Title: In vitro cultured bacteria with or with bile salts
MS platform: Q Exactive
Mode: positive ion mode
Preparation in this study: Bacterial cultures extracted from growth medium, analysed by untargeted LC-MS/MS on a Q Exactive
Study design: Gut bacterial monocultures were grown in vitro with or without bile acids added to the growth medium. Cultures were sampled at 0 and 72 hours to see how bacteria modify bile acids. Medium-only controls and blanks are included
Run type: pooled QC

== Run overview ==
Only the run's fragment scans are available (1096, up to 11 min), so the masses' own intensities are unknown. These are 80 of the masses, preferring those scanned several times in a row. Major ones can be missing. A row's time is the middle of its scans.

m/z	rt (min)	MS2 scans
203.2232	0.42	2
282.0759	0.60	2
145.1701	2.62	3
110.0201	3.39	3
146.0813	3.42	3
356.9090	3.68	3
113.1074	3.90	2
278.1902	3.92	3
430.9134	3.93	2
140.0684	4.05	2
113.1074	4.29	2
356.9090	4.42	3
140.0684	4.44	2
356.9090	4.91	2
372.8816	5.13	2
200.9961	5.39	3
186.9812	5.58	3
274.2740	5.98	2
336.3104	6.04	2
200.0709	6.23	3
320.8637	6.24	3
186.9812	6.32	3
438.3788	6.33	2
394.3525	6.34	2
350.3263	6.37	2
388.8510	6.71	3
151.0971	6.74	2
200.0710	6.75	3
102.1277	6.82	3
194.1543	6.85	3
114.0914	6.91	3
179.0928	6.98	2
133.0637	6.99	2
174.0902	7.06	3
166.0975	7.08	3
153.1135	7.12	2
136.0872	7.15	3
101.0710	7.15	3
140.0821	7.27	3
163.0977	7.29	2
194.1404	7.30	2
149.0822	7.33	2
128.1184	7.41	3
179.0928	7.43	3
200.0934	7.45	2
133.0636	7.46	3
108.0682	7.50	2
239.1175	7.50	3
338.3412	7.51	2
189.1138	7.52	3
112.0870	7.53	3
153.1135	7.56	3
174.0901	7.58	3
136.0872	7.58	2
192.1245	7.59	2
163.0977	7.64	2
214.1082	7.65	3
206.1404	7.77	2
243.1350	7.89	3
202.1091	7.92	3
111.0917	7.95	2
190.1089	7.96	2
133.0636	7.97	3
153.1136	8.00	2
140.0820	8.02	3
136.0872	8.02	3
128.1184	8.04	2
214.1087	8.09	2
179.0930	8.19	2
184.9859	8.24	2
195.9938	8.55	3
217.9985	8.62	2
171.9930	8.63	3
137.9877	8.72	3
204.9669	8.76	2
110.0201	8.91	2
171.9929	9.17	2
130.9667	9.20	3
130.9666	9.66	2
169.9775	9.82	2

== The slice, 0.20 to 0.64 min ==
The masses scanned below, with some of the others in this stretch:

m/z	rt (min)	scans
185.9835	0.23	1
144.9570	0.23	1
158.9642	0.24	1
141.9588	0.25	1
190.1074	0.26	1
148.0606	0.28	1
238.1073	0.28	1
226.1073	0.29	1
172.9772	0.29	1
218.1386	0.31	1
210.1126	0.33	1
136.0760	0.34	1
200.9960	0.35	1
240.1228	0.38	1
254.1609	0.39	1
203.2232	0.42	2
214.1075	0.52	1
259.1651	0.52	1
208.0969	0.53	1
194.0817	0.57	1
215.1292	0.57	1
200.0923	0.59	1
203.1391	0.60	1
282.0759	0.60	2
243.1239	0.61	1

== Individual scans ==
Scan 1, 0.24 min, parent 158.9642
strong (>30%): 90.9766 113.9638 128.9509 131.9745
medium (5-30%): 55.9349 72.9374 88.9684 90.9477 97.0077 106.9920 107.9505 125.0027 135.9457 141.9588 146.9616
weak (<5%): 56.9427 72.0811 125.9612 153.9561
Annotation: Likely salt cluster ion.

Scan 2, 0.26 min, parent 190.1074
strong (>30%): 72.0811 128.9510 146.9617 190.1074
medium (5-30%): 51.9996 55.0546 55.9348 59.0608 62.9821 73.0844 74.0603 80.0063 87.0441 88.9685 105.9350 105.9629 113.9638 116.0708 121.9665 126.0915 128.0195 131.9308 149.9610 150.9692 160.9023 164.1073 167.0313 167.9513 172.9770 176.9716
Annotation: Ion formula probably C8H16NO4+. Some main peaks are unassigned, so the spectrum may be mixed.

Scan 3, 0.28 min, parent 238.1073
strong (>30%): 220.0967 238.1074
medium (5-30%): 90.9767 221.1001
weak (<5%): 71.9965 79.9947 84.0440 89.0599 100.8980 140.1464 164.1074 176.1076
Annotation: Ion formula C12H16NO4+; adduct and structure open.
Peak formulas, by exact mass: 84.0440 = C4H6NO+ (C8H10O3 lost); 89.0599 = C4H9O2+ (C8H7NO2 lost); 164.1074 = C10H14NO+ (C2H2O3 lost); 176.1076 = C11H14NO+ (CH2O3 lost); 220.0967 = C12H14NO3+ (H2O lost); 238.1074 = precursor

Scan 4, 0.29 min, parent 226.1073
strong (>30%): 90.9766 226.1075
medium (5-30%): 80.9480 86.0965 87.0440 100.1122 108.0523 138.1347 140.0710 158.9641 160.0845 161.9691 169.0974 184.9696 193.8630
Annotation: By mass alone: 169.0974 C8H13N2O2+, 140.0710 C7H10NO2+, 100.1122 C6H14N+, 87.0440 C4H7O2+, 86.0965 C5H12N+.

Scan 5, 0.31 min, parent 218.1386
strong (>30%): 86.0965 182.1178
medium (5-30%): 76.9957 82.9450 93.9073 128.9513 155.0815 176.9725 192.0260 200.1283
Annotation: Ion formula C10H20NO4+; adduct and structure open.
Peak formulas, by exact mass: 86.0965 = C5H12N+ (C5H8O4 lost); 182.1178 = C10H16NO2+ (2 H2O lost); 200.1283 = C10H18NO3+ (H2O lost)

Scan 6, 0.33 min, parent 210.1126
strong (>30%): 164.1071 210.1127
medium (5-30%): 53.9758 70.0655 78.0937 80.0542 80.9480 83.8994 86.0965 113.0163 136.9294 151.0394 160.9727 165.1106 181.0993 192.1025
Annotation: Ion C11H16NO3+, likely [M+H]+ of C11H15NO3; structure open.
Peak formulas, by exact mass: 70.0655 = C4H8N+ (C7H8O3 lost); 86.0965 = C5H12N+ (C6H4O3 lost); 151.0394 = C8H7O3+ (C3H9N lost); 164.1071 = C10H14NO+ (CH2O2 lost); 192.1025 = C11H14NO2+ (H2O lost); 210.1127 = precursor

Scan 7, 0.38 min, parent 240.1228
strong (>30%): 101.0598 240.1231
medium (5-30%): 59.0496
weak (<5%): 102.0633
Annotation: Ion formula probably C12H18NO4+.
Peak formulas, by exact mass: 59.0496 = C3H7O+ (C9H11NO3 lost); 101.0598 = C5H9O2+ (C7H9NO2 lost); 240.1231 = precursor

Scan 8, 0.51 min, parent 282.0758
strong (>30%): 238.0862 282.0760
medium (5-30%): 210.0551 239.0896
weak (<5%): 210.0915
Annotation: Ion formula C16H12NO4+; adduct and structure open.
Peak formulas, by exact mass: 210.0551 = C13H8NO2+ (C3H4O2 lost); 210.0915 = C14H12NO+ (C2O3 lost); 238.0862 = C15H12NO2+ (CO2 lost); 282.0760 = precursor

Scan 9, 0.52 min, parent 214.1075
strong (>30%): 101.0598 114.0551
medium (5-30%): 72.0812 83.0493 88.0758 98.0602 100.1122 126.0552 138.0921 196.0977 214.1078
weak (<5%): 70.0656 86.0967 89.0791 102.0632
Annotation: Ion formula C10H16NO4+; adduct and structure open.
Peak formulas, by exact mass: 70.0656 = C4H8N+ (C6H8O4 lost); 72.0812 = C4H10N+ (C6H6O4 lost); 83.0493 = C5H7O+ (C5H9NO3 lost); 86.0967 = C5H12N+ (C5H4O4 lost); 88.0758 = C4H10NO+ (C6H6O3 lost); 98.0602 = C5H8NO+ (C5H8O3 lost); 100.1122 = C6H14N+ (C4H2O4 lost); 101.0598 = C5H9O2+ (C5H7NO2 lost); 114.0551 = C5H8NO2+ (C5H8O2 lost); 126.0552 = C6H8NO2+ (C4H8O2 lost); 138.0921 = C8H12NO+ (C2H4O3 lost); 196.0977 = C10H14NO3+ (H2O lost); 214.1078 = precursor

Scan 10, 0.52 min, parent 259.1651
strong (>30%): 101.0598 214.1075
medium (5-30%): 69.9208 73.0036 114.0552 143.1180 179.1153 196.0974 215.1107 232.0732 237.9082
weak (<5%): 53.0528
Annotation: Ion formula C12H23N2O4+; adduct and structure open.
Peak formulas, by exact mass: 101.0598 = C5H9O2+ (C7H14N2O2 lost); 114.0552 = C5H8NO2+ (C7H15NO2 lost); 143.1180 = C7H15N2O+ (C5H8O3 lost); 196.0974 = C10H14NO3+; 214.1075 = C10H16NO4+ (C2H7N lost)

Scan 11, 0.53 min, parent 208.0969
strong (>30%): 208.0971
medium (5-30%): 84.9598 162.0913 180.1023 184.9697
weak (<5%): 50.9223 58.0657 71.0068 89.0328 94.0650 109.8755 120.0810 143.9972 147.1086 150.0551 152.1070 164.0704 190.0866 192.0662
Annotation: Ion formula C11H14NO3+; adduct and structure open.
Candidates for C11H13NO3 [M+H]+, with the chance of each: 0.08 6,9-dimethyl-2,3,4,5-tetrahydro-1,5-benzoxazepine-7,8-dione, CC1=C2NCCCOC2=C(C)C(=O)C1=O; 0.03 6-hydroxy-2,2,4-trimethyl-1,4-benzoxazin-3-one, CN1C(=O)C(C)(C)Oc2ccc(O)cc21; 0.89 none of these
Peak formulas, by exact mass: 58.0657 = C3H8N+ (C8H6O3 lost); 94.0650 = C6H8N+ (C5H6O3 lost); 120.0810 = C8H10N+ (C3H4O3 lost); 150.0551 = C8H8NO2+ (C3H6O lost); 152.1070 = C9H14NO+ (C2O2 lost); 162.0913 = C10H12NO+ (CH2O2 lost); 164.0704 = C9H10NO2+ (C2H4O lost); 180.1023 = C10H14NO2+ (CO lost); 190.0866 = C11H12NO2+ (H2O lost); 192.0662 = C10H10NO3+ (CH4 lost); 208.0971 = precursor

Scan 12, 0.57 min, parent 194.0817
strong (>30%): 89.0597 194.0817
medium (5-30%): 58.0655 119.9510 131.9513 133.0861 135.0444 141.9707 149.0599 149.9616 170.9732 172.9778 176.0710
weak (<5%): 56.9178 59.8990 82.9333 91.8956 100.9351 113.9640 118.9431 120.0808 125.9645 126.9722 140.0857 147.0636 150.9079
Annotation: Ion formula probably C10H12NO3+. This spectrum alone may not be enough to confirm it.

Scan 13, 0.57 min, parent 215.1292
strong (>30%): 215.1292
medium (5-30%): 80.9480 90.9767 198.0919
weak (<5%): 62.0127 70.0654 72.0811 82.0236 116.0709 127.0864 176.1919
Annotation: Likely inorganic or metal-containing ion. A better scan would help confirm this.

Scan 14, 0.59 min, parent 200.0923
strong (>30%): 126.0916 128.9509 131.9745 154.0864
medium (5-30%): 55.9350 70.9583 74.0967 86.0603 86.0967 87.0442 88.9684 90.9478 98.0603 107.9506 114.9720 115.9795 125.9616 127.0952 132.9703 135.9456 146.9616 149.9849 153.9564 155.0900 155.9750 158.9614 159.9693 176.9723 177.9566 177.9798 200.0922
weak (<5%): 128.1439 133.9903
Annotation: Ion formula probably C9H14NO4+. Another ion of the same compound would help confirm this. Some main peaks are unassigned, so the spectrum may be mixed.

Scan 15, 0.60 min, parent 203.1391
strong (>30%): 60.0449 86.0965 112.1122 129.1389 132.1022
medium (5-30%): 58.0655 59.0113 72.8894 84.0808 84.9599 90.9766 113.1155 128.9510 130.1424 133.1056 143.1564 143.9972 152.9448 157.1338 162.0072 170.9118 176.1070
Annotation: Ion C9H19N2O3+, likely [M+H]+ of C9H18N2O3; structure open.
Candidates for C9H18N2O3 [M+H]+, with the chance of each: 0.19 Ala-Ile, CCC(C)C(NC(=O)C(C)N)C(=O)O; 0.13 Ala-Leu, CC(C)CC(NC(=O)C(C)N)C(=O)O; 0.68 none of these
Peak formulas, by exact mass: 58.0655 = C3H8N+ (C6H11NO3 lost); 60.0449 = C2H6NO+ (C7H13NO2 lost); 84.0808 = C5H10N+ (C4H9NO3 lost); 86.0965 = C5H12N+ (C4H7NO3 lost); 112.1122 = C7H14N+ (C2H5NO3 lost); 129.1389 = C7H17N2+ (C2H2O3 lost); 132.1022 = C6H14NO2+ (C3H5NO lost); 157.1338 = C8H17N2O+ (CH2O2 lost)

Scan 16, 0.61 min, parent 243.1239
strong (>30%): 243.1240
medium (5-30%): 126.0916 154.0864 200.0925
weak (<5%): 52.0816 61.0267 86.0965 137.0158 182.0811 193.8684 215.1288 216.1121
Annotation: Losses from the precursor: CO to 215.1288. By mass alone: 86.0965 C5H12N+. Often a marker: 86.0965 (leucine or isoleucine immonium); isomers are possible.

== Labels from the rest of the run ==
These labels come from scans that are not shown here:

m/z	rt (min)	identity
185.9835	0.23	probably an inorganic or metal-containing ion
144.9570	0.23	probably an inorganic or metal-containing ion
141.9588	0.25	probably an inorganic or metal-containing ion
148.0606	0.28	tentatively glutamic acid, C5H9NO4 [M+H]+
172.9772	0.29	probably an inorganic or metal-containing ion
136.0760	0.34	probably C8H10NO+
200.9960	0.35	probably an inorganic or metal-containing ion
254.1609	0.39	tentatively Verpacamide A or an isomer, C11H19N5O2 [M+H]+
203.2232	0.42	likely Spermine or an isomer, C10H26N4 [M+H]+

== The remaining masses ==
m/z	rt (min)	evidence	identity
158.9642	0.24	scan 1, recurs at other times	probably a salt cluster ion (perhaps background, or a peak's tail)
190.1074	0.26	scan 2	tentatively C8H16NO4+ (the spectrum may be mixed)
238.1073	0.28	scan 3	C12H16NO4+
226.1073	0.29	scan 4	not assigned
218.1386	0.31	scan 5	C10H20NO4+
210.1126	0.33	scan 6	probably C11H15NO3 [M+H]+
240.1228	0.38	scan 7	tentatively C12H18NO4+
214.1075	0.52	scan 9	C10H16NO4+
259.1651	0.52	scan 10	C12H23N2O4+
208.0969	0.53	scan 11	C11H14NO3+
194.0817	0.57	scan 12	tentatively C10H12NO3+
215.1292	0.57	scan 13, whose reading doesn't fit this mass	not assigned
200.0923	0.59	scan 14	tentatively C9H14NO4+ (the spectrum may be mixed)
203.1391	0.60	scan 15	probably C9H18N2O3 [M+H]+
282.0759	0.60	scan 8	C16H12NO4+
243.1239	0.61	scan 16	not assigned